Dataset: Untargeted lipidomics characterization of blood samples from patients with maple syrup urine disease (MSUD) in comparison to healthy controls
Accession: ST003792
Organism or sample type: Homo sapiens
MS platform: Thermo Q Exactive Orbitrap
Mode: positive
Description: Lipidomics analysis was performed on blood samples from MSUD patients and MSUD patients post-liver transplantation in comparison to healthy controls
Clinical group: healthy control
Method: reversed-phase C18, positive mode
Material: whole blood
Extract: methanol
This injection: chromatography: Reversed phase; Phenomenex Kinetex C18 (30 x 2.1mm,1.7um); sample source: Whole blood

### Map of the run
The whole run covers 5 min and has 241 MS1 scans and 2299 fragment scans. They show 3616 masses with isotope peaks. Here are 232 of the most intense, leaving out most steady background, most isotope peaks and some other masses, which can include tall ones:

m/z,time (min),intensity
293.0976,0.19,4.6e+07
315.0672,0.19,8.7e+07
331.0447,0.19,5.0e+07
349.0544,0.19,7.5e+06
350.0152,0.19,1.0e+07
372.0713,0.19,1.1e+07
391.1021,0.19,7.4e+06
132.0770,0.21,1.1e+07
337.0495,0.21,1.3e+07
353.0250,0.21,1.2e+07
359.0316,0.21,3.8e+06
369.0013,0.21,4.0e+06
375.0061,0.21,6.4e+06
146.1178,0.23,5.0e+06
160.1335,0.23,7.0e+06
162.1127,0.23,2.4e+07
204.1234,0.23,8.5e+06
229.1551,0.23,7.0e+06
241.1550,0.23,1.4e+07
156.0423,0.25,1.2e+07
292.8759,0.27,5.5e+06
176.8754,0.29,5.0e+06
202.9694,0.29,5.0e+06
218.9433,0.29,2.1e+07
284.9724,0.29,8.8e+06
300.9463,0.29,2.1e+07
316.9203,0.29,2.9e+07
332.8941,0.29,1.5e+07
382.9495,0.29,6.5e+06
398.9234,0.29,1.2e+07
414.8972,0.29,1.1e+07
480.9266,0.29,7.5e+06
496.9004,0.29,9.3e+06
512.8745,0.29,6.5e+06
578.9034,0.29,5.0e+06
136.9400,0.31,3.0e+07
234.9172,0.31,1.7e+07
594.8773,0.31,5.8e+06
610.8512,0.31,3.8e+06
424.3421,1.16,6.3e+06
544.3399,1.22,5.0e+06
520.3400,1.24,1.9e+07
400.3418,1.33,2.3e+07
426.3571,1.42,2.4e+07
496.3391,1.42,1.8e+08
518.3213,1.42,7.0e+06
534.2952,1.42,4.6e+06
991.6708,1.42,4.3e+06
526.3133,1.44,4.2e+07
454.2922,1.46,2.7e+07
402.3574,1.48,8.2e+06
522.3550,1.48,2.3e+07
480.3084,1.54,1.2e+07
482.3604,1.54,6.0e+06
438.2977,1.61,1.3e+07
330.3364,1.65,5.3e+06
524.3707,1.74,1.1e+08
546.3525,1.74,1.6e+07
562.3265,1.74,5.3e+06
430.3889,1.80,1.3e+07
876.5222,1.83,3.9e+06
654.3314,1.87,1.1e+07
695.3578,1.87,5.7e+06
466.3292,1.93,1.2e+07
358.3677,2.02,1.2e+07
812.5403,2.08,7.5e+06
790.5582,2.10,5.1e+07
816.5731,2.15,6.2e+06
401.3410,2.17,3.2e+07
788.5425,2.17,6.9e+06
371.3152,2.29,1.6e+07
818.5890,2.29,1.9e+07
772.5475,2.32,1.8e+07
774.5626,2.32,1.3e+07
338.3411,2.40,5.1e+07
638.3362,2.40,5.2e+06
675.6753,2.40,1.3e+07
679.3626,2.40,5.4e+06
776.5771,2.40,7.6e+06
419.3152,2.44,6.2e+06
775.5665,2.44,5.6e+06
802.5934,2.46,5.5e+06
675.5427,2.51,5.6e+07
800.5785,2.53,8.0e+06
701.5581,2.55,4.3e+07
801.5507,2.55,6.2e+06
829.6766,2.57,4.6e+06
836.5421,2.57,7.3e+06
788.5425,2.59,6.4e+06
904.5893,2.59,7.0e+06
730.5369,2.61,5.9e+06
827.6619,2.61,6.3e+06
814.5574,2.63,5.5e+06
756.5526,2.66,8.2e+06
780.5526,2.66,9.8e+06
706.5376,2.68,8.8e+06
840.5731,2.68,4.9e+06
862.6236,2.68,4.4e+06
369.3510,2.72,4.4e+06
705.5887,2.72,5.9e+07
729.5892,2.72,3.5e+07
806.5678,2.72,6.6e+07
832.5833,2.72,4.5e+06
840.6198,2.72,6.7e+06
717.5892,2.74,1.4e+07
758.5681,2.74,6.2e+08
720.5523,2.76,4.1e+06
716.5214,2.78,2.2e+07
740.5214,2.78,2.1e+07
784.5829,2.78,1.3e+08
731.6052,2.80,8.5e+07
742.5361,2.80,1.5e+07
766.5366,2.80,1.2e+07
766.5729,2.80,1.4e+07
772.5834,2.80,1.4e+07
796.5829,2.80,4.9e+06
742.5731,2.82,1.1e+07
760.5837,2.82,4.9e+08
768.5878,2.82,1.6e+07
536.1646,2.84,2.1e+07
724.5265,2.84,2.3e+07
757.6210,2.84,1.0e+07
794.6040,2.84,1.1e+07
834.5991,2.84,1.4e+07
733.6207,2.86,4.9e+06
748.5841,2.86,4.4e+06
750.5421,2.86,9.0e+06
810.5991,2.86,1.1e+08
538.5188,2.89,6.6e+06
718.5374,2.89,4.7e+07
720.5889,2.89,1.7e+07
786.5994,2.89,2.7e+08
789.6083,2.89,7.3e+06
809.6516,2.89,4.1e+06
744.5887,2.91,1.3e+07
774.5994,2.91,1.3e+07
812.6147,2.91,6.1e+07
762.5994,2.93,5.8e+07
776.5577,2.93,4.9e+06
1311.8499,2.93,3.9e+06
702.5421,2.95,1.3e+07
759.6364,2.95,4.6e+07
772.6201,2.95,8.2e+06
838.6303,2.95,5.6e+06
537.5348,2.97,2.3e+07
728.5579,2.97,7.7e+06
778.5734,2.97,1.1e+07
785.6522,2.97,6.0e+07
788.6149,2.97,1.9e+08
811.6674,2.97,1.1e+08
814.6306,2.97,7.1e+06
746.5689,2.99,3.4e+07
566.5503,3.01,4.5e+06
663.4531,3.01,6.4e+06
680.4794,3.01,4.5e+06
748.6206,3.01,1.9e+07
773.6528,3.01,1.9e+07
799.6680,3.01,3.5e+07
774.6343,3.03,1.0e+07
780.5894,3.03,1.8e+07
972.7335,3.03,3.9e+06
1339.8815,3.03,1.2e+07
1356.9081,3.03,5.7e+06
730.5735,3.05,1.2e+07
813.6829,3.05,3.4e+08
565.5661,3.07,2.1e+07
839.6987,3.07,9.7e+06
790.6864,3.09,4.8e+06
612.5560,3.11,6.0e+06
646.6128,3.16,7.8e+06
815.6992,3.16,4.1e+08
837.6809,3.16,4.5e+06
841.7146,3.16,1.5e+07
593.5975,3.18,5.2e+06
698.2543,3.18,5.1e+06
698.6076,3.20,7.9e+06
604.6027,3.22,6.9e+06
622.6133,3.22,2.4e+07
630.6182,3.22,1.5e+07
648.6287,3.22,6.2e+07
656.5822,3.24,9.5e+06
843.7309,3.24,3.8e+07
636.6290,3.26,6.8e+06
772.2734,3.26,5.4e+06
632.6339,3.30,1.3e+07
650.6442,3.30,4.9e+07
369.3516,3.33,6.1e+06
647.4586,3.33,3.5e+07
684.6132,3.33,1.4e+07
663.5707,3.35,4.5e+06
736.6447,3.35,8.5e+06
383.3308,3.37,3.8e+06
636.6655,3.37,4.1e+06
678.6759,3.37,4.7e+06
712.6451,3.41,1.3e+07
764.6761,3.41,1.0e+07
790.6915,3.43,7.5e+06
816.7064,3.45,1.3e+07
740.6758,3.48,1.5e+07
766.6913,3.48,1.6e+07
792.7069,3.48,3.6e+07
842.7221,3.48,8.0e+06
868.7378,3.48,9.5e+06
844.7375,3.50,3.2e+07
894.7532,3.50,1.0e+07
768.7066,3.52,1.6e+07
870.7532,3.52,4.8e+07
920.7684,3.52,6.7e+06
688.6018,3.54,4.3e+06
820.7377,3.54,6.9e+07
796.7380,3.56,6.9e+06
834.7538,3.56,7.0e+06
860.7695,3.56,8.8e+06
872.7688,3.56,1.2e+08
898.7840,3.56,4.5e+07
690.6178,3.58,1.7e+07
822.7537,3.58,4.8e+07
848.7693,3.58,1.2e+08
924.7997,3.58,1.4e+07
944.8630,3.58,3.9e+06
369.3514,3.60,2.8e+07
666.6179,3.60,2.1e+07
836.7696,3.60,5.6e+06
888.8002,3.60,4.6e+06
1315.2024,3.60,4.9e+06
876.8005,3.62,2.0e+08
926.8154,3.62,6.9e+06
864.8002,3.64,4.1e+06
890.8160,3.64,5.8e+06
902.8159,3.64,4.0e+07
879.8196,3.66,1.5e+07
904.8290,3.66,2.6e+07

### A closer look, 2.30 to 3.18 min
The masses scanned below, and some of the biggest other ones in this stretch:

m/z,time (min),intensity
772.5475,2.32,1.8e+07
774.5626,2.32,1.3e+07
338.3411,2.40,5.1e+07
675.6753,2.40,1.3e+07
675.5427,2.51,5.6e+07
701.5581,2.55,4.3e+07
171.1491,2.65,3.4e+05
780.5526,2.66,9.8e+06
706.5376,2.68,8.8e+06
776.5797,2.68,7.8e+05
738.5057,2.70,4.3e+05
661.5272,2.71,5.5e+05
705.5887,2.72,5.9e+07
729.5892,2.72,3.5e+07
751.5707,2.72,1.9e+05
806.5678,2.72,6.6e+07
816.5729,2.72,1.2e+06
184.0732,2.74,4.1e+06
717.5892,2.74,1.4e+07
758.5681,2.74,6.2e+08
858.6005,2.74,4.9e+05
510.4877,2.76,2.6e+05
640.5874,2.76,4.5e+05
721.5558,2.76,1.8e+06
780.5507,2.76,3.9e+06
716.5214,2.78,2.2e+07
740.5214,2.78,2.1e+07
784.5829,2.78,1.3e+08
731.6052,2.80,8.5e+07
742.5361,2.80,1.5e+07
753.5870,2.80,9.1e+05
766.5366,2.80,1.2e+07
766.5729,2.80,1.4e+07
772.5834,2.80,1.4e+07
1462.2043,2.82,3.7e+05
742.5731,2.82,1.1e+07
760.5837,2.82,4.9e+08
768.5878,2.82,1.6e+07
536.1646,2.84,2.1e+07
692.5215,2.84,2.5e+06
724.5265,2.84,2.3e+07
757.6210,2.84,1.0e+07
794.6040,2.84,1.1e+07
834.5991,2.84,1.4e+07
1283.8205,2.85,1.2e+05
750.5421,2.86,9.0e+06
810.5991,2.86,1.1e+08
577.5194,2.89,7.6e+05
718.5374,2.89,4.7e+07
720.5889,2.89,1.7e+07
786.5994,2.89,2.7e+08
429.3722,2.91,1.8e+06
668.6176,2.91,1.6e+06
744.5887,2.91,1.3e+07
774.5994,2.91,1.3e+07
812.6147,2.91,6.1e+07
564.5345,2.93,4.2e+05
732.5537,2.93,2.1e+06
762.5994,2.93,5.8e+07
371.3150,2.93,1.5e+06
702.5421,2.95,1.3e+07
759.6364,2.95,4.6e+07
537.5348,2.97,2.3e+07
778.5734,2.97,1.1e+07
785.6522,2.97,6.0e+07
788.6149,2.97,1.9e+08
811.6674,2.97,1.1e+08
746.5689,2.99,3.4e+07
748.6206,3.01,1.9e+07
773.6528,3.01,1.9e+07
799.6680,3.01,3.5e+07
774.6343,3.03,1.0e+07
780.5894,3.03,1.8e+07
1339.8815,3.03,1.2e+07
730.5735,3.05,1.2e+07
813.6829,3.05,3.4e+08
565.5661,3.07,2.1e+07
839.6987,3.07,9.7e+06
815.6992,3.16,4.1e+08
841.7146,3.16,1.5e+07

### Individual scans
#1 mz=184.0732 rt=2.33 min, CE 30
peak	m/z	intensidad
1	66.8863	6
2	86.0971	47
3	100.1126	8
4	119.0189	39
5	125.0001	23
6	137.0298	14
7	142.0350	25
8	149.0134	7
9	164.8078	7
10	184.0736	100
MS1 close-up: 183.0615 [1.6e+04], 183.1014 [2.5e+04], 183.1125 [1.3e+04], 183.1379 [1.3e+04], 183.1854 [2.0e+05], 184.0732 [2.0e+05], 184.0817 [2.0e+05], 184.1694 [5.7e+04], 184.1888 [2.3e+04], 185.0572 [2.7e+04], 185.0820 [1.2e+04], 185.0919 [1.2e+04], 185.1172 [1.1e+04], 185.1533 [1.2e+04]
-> Composition C5H15NO4P+; not identified further. Possibly formed in the source. The spectrum may be mixed.

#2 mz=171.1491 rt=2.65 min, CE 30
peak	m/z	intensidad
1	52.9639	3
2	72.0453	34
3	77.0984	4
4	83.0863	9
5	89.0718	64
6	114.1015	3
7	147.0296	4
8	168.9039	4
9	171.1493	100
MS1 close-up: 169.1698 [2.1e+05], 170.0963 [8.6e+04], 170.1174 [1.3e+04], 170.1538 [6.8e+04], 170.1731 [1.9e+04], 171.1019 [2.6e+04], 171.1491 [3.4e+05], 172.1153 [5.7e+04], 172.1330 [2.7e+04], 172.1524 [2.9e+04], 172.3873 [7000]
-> C9H19N2O+; most likely C9H18N2O as [M+H]+. No structure assigned.
Annotated peaks:
  72.0453: C3H6NO+ (loss of C6H13N)
  83.0863: C6H11+ (loss of C3H8N2O)
  89.0718: C3H9N2O+ (loss of C6H10)
  171.1493: C9H19N2O+ precursor
Possible structures for C9H18N2O [M+H]+ (probability):
  0.28 3-Cyclohexyl-1,1-dimethylurea, CN(C)C(=O)NC1CCCCC1
  0.72 something else

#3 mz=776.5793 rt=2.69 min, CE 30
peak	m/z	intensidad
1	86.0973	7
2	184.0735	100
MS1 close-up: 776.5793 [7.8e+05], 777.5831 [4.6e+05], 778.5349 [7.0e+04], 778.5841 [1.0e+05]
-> C42H83NO9P+; most likely C42H82NO9P as [M+H]+. No structure assigned. Likely class: Glycerophospholipids.
Annotated peaks:
  86.0973: C5H12N+
  184.0735: C5H15NO4P+

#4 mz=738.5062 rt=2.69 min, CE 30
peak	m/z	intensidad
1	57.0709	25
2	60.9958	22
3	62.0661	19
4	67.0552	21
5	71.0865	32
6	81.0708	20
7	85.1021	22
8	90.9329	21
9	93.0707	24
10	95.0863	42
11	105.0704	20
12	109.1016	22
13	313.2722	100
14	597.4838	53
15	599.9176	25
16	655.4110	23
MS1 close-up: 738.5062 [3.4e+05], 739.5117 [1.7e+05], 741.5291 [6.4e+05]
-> Composition C41H73NO8P+; not identified further. Likely class: Glycerophospholipids.
Annotated peaks:
  57.0709: C4H9+
  67.0552: C5H7+
  71.0865: C5H11+
  81.0708: C6H9+
  85.1021: C6H13+
  93.0707: C7H9+
  95.0863: C7H11+
  105.0704: C8H9+
  109.1016: C8H13+

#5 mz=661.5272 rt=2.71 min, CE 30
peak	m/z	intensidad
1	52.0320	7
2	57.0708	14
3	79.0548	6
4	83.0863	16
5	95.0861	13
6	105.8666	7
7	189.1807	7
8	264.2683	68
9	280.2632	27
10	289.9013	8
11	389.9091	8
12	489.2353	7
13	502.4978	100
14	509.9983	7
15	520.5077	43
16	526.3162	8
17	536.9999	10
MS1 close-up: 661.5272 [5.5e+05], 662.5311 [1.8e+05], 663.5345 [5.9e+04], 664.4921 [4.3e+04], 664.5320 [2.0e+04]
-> Composition C36H74N2O6P+; not identified further. A better scan would help confirm this.

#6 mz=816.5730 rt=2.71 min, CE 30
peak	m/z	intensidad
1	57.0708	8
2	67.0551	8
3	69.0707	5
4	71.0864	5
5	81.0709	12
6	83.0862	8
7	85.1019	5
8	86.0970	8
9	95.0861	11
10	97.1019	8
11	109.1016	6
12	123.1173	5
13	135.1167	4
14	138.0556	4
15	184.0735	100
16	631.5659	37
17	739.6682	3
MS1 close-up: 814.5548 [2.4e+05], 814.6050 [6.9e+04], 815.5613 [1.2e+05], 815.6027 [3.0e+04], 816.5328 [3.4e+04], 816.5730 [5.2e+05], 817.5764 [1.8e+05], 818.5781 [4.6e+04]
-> Level 3: PS 38:2 | C44H82NO10P | [M+H]+.
Annotated peaks:
  57.0708: C4H9+
  67.0551: C5H7+
  69.0707: C5H9+
  71.0864: C5H11+
  81.0709: C6H9+
  83.0862: C6H11+
  85.1019: C6H13+
  95.0861: C7H11+
  97.1019: C7H13+
  109.1016: C8H13+
  123.1173: C9H15+
  135.1167: C10H15+

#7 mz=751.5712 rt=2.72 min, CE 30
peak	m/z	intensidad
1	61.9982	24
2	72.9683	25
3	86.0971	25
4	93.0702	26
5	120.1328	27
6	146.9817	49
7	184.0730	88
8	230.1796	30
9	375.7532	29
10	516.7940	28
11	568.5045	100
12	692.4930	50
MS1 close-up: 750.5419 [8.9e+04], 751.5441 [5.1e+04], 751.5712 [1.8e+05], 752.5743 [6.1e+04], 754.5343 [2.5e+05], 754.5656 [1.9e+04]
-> Likely the lipid SM 36:2;O2 (C41H81N2O6P, [M+Na]+).

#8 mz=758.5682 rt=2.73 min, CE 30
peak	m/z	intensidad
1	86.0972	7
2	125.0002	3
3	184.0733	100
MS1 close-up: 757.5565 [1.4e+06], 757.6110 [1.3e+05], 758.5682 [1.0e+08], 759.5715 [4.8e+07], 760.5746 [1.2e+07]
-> Lipid PC 34:2 (C42H80NO8P, [M+H]+); chains and positions are not fixed.
Annotated peaks:
  86.0972: C5H12N+
  184.0733: C5H15NO4P+

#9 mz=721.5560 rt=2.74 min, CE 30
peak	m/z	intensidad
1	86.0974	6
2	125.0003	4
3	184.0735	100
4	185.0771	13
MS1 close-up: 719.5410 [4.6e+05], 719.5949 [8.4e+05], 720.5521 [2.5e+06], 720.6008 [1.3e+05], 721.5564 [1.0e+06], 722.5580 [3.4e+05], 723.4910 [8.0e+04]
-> Likely the lipid PE 34:0 (C39H78NO8P, [M+H]+). The selected precursor is its M+1 isotope peak.

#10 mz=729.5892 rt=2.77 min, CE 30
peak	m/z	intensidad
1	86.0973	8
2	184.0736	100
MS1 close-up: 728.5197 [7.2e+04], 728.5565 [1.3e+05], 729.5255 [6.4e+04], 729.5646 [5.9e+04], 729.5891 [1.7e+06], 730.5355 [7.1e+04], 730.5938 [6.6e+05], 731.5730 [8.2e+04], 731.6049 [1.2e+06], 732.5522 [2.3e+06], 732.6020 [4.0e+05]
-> Elutes with scan 7, and together they fit one molecule, C41H81N2O6P, as [M+Na]+ there and [M+H]+ here. Lipid: SM 36:2;O2 (C41H81N2O6P, [M+H]+).
Annotated peaks:
  86.0973: C5H12N+
  184.0736: C5H15NO4P+

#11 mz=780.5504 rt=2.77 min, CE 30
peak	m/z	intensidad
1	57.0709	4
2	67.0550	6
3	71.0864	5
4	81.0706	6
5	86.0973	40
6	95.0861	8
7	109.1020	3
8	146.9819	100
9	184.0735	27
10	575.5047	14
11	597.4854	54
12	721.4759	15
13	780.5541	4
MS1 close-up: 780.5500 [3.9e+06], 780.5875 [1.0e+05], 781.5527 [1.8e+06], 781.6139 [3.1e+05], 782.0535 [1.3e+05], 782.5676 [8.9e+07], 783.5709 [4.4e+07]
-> Comes out with scan 8, and the two masses fit one molecule, C42H80NO8P, as [M+H]+ there and [M+Na]+ here. The ion is then C42H80NNaO8P+.
Annotated peaks:
  57.0709: C4H9+
  67.0550: C5H7+
  71.0864: C5H11+
  81.0706: C6H9+
  86.0973: C5H12N+
  95.0861: C7H11+
  146.9819: C2H5NaO4P+
  780.5541: C42H80NNaO8P+ precursor

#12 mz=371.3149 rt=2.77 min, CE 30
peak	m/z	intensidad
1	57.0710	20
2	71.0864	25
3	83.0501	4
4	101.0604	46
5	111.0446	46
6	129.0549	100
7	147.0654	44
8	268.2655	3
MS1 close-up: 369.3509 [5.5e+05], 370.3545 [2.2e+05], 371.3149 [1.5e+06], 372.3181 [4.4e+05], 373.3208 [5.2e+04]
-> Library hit: Di(2-ethylhexyl) adipate; C22H42O4; [M+H]+; CCCCC(CC)COC(=O)CCCCC(=O)OCC(CC)CCCC.
Annotated peaks:
  57.0710: C4H9+
  71.0864: C5H11+
  83.0501: C5H7O+
  101.0604: C5H9O2+
  111.0446: C6H7O2+
  129.0549: C6H9O3+
  147.0654: C6H11O4+

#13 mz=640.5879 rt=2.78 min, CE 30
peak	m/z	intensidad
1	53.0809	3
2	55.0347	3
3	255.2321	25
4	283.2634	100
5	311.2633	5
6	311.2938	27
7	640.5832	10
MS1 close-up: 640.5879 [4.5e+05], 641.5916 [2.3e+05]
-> Tentative composition C39H78NO5+.
Annotated peaks:
  255.2321: C16H31O2+
  283.2634: C18H35O2+
  640.5832: C39H78NO5+ precursor

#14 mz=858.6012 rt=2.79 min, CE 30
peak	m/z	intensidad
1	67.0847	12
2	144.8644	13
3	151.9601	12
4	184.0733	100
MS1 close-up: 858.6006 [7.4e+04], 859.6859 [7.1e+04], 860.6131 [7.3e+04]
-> C50H85NO8P+; most likely C50H84NO8P as [M+H]+. No structure assigned.
Annotated peaks:
  184.0733: C5H15NO4P+

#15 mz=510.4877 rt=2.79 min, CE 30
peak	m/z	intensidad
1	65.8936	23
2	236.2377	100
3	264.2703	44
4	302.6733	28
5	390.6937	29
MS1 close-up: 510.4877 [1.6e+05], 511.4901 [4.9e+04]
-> A weak lead: Cer 32:1;O2, C32H63NO3, [M+H]+.
Annotated peaks:
  236.2377: C16H30N+
  264.2703: C18H34N+

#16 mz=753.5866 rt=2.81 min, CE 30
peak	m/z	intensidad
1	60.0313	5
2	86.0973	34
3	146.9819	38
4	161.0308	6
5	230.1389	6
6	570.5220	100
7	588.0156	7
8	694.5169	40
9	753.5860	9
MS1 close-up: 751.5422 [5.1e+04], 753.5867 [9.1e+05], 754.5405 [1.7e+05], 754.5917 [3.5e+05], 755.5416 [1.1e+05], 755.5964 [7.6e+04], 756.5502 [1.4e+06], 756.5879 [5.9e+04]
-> Composition C41H83N2NaO6P+; not identified further.
Annotated peaks:
  86.0973: C5H12N+
  146.9819: C2H5NaO4P+
  694.5169: C38H74NNaO6P+ (loss of C3H9N)
  753.5860: C41H83N2NaO6P+ precursor

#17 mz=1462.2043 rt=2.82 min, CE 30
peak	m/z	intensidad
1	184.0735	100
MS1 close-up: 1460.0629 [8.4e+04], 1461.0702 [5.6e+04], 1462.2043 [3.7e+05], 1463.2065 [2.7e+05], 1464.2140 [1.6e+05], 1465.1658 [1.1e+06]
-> Likely the lipid SM 36:1;O2 (C41H83N2O6P, [2M+H]+). Another ion of the same compound would help confirm this.

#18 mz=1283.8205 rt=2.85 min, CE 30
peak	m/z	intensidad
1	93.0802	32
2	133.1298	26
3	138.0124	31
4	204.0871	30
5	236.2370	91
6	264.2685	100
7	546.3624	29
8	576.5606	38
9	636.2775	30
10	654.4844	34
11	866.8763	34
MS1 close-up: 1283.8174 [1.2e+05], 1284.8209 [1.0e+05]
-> Tentative composition C64H119N2O23+.

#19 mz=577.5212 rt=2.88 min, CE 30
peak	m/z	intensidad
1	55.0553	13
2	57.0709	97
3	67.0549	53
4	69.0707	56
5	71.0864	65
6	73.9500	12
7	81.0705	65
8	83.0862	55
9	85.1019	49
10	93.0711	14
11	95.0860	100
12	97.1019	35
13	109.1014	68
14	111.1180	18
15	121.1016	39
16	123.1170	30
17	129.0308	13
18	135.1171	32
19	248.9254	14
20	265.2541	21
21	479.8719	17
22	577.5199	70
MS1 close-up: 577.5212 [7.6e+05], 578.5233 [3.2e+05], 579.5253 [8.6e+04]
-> Composition C37H69O4+; not identified further. Likely class: Glycerolipids.
Annotated peaks:
  55.0553: C4H7+
  57.0709: C4H9+
  67.0549: C5H7+
  69.0707: C5H9+
  71.0864: C5H11+
  81.0705: C6H9+
  83.0862: C6H11+
  85.1019: C6H13+
  93.0711: C7H9+
  95.0860: C7H11+
  97.1019: C7H13+
  109.1014: C8H13+
  111.1180: C8H15+
  121.1016: C9H13+
  123.1170: C9H15+
  135.1171: C10H15+
  265.2541: C18H33O+
  577.5199: C37H69O4+ precursor

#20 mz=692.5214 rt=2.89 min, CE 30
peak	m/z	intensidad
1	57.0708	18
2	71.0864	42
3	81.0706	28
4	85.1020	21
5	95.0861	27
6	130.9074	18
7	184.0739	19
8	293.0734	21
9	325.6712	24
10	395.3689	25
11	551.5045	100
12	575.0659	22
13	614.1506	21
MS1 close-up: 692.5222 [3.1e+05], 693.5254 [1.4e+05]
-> Composition C37H75NO8P+; not identified further.
Annotated peaks:
  57.0708: C4H9+
  71.0864: C5H11+
  81.0706: C6H9+
  85.1020: C6H13+
  95.0861: C7H11+
  184.0739: C5H15NO4P+
  551.5045: C35H67O4+

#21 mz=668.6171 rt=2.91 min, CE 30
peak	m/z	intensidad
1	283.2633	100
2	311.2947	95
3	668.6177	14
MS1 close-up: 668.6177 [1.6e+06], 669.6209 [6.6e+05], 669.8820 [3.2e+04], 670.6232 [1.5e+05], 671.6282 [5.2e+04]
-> Tentative composition C41H82NO5+.
Annotated peaks:
  283.2633: C18H35O2+
  311.2947: C20H39O2+
  668.6177: C41H82NO5+ precursor

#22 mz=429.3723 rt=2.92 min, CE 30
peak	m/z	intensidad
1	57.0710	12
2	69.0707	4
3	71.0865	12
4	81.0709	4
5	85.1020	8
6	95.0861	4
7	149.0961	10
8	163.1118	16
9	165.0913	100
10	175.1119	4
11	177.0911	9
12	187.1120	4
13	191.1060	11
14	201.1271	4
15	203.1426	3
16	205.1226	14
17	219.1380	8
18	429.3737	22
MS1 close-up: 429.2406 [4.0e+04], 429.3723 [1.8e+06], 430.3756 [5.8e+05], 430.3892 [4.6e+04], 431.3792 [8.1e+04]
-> Composition C29H49O2+; not identified further. Likely class: Prenol lipids.
Annotated peaks:
  57.0710: C4H9+
  69.0707: C5H9+
  71.0865: C5H11+
  85.1020: C6H13+
  95.0861: C7H11+
  149.0961: C10H13O+
  163.1118: C11H15O+
  165.0913: C10H13O2+
  175.1119: C12H15O+
  177.0911: C11H13O2+
  187.1120: C13H15O+
  205.1226: C13H17O2+
  429.3737: C29H49O2+ precursor
Possible structures (probability):
  0.12 Cc1c(C)c2c(c(C)c1O)C=CC(C)(CCCC(C)CCCC(C)CCCC(C)C)O2 as [M+H]+
  0.09 Tocopherylquinone, CC1=C(C)C(=O)C(CCC(C)(O)CCCC(C)CCCC(C)CCCC(C)C)=C(C)C1=O as [M+H-H2O]+
  0.04 Cc1c(C)c2c(c(C)c1O)CCC(C)(CCCC(C)CCCC(C)CCCC(C)(C)O)O2 as [M+H-H2O]+
  0.03 13-hydroxy-alpha-tocopherol, Cc1c(C)c2c(c(C)c1O)CCC(C)(CCCC(C)CCCC(C)CCCC(C)CO)O2 as [M+H-H2O]+
  0.72 something else

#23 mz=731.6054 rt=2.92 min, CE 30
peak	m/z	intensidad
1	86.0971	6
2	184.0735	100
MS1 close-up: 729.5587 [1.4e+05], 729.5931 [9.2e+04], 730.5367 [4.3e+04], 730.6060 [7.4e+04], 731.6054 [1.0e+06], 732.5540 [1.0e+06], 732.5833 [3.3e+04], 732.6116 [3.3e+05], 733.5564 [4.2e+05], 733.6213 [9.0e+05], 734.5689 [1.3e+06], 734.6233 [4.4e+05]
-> Level 3: SM 36:1;O2 | C41H83N2O6P | [M+H]+.
Annotated peaks:
  86.0971: C5H12N+
  184.0735: C5H15NO4P+

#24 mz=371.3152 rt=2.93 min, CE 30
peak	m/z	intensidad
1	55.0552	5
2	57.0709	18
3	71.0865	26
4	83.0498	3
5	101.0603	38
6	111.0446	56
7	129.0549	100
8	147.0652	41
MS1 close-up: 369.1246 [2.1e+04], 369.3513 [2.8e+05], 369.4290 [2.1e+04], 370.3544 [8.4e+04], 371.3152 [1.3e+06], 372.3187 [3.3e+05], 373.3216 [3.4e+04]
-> Di(2-ethylhexyl) adipate, C22H42O4, [M+H]+, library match (level 2). SMILES CCCCC(CC)COC(=O)CCCCC(=O)OCC(CC)CCCC.
Annotated peaks:
  55.0552: C4H7+
  57.0709: C4H9+
  71.0865: C5H11+
  83.0498: C5H7O+
  101.0603: C5H9O2+
  111.0446: C6H7O2+
  129.0549: C6H9O3+
  147.0652: C6H11O4+

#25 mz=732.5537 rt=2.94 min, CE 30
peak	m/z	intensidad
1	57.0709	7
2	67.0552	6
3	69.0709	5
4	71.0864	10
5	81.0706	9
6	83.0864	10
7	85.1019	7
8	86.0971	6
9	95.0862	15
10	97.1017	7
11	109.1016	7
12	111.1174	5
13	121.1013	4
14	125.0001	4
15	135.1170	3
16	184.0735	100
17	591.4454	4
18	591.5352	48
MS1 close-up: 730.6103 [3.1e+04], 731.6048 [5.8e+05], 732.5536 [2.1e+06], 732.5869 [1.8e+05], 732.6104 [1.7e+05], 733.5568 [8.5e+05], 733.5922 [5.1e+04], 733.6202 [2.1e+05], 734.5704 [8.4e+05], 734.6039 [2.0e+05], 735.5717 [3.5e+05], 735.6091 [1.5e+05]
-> Composition C40H79NO8P+; not identified further. Likely class: Glycerophospholipids.
Annotated peaks:
  57.0709: C4H9+
  67.0552: C5H7+
  69.0709: C5H9+
  71.0864: C5H11+
  81.0706: C6H9+
  83.0864: C6H11+
  85.1019: C6H13+
  86.0971: C5H12N+
  95.0862: C7H11+
  97.1017: C7H13+
  109.1016: C8H13+
  111.1174: C8H15+
  184.0735: C5H15NO4P+
  591.5352: C38H71O4+

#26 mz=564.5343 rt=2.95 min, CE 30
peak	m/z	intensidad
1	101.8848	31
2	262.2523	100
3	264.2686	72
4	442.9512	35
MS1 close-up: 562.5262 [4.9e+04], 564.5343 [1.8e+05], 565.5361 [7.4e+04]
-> Composition C36H70NO3+; not identified further. A better scan would help confirm this.

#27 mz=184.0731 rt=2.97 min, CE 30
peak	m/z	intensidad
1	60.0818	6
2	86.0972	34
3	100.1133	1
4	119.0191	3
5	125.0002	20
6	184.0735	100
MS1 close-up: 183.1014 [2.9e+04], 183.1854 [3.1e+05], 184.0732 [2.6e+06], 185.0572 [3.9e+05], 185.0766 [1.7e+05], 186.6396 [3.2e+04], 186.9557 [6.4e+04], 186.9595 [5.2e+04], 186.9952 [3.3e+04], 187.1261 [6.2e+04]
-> Composition C5H15NO4P+; not identified further. Possibly formed in the source.
Annotated peaks:
  60.0818: C3H10N+
  86.0972: C5H12N+ (loss of H3PO4)
  125.0002: C2H6O4P+ (loss of C3H9N)
  184.0735: C5H15NO4P+ precursor

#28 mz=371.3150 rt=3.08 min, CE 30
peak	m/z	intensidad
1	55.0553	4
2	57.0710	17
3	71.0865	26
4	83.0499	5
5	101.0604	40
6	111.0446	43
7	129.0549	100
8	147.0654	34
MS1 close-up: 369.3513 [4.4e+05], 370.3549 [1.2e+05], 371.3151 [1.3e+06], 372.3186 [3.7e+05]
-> Neutral formula C22H42O4 ([M+H]+); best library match Di(2-ethylhexyl) adipate, SMILES CCCCC(CC)COC(=O)CCCCC(=O)OCC(CC)CCCC.
Annotated peaks:
  55.0553: C4H7+
  57.0710: C4H9+
  71.0865: C5H11+
  83.0499: C5H7O+
  101.0604: C5H9O2+
  111.0446: C6H7O2+
  129.0549: C6H9O3+
  147.0654: C6H11O4+

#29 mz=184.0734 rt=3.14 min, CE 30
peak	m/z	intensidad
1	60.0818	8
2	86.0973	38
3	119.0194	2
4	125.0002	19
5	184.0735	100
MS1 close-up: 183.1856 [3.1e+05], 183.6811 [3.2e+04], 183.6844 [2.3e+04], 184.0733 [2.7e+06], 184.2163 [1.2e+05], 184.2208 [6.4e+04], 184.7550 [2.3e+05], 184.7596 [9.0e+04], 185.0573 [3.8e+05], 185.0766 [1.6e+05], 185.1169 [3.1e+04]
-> Composition C5H15NO4P+; not identified further. Possibly formed in the source.
Annotated peaks:
  60.0818: C3H10N+
  86.0973: C5H12N+ (loss of H3PO4)
  125.0002: C2H6O4P+ (loss of C3H9N)
  184.0735: C5H15NO4P+ precursor

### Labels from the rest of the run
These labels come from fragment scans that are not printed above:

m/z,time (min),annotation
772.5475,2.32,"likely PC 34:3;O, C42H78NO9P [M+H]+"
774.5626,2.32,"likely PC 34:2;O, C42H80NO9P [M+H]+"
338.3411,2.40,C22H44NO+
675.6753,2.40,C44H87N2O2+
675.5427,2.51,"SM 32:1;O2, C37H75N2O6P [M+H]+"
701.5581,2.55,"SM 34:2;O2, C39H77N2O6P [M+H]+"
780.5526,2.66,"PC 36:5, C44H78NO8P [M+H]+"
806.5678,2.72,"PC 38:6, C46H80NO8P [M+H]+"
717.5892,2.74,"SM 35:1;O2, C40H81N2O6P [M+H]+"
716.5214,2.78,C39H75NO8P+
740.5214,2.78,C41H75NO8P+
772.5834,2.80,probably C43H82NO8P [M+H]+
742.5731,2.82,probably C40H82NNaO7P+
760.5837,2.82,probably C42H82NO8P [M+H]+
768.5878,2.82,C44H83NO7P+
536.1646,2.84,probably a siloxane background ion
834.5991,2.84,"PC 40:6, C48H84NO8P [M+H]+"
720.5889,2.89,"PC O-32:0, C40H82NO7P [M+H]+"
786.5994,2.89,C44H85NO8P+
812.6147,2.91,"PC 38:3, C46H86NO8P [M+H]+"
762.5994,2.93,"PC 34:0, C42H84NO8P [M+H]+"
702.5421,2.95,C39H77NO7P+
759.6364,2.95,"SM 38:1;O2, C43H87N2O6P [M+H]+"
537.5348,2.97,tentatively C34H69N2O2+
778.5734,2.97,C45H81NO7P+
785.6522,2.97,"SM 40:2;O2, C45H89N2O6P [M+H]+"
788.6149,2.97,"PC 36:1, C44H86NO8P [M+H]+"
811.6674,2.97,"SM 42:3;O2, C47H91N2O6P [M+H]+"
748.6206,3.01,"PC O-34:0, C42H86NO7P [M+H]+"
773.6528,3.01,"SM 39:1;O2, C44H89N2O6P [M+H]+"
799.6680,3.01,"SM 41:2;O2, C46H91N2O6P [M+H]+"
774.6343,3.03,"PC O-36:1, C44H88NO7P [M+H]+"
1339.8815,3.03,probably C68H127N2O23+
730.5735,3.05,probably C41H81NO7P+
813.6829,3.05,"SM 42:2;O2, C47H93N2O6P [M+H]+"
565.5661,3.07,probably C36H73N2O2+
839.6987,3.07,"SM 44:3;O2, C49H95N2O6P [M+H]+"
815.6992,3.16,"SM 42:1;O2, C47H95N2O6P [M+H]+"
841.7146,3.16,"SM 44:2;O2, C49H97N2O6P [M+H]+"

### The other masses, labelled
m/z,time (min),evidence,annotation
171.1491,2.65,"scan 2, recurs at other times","probably C9H18N2O [M+H]+ (perhaps background, or a peak's tail)"
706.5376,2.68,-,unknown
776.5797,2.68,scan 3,probably C42H82NO9P [M+H]+
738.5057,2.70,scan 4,C41H73NO8P+
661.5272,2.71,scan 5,probably C36H74N2O6P+
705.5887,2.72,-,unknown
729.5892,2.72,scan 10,"SM 36:2;O2, C41H81N2O6P [M+H]+"
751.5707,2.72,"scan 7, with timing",probably [M+Na]+ of the molecule that gives 729.5892 (SM 36:2;O2)
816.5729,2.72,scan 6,"PS 38:2, C44H82NO10P [M+H]+"
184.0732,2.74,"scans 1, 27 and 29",probably C5H15NO4P+ (the spectrum may be mixed)
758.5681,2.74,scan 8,"PC 34:2, C42H80NO8P [M+H]+"
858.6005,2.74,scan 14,probably C50H84NO8P [M+H]+
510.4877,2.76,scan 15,"tentatively Cer 32:1;O2, C32H63NO3 [M+H]+"
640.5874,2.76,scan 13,tentatively C39H78NO5+
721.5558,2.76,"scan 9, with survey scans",probably an isotope peak of 720.5523
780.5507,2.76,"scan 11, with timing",probably [M+Na]+ of the molecule that gives 758.5681 (PC 34:2)
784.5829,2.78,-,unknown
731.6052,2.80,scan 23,"SM 36:1;O2, C41H83N2O6P [M+H]+"
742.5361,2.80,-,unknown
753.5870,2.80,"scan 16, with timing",probably [M+Na]+ of the molecule that gives 731.6052 (SM 36:1;O2)
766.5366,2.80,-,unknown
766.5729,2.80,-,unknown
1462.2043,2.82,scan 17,"likely SM 36:1;O2, C41H83N2O6P [2M+H]+"
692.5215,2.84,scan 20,C37H75NO8P+
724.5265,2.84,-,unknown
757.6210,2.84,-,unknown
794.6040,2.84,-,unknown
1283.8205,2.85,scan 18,tentatively C64H119N2O23+
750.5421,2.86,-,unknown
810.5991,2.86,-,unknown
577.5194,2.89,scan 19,C37H69O4+
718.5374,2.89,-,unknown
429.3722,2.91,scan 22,C29H49O2+
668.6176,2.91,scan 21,tentatively C41H82NO5+
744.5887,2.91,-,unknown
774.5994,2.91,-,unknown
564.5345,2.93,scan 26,probably C36H70NO3+
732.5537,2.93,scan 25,C40H79NO8P+
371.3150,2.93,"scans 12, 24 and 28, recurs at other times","putatively Di(2-ethylhexyl) adipate, C22H42O4 [M+H]+, usually a lab contaminant (perhaps background, or a peak's tail)"
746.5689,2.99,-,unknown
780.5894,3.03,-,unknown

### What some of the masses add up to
- At 2.72 min, 2 masses probably come from one molecule, SM 36:2;O2 (C41H81N2O6P): 729.5892 [M+H]+ and 751.5707 [M+Na]+.
- At 2.74 min, 2 masses probably come from one molecule, PC 34:2 (C42H80NO8P): 758.5681 [M+H]+ and 780.5507 [M+Na]+.
- At 2.80 min, 2 masses probably come from one molecule, SM 36:1;O2 (C41H83N2O6P): 731.6052 [M+H]+ and 753.5870 [M+Na]+.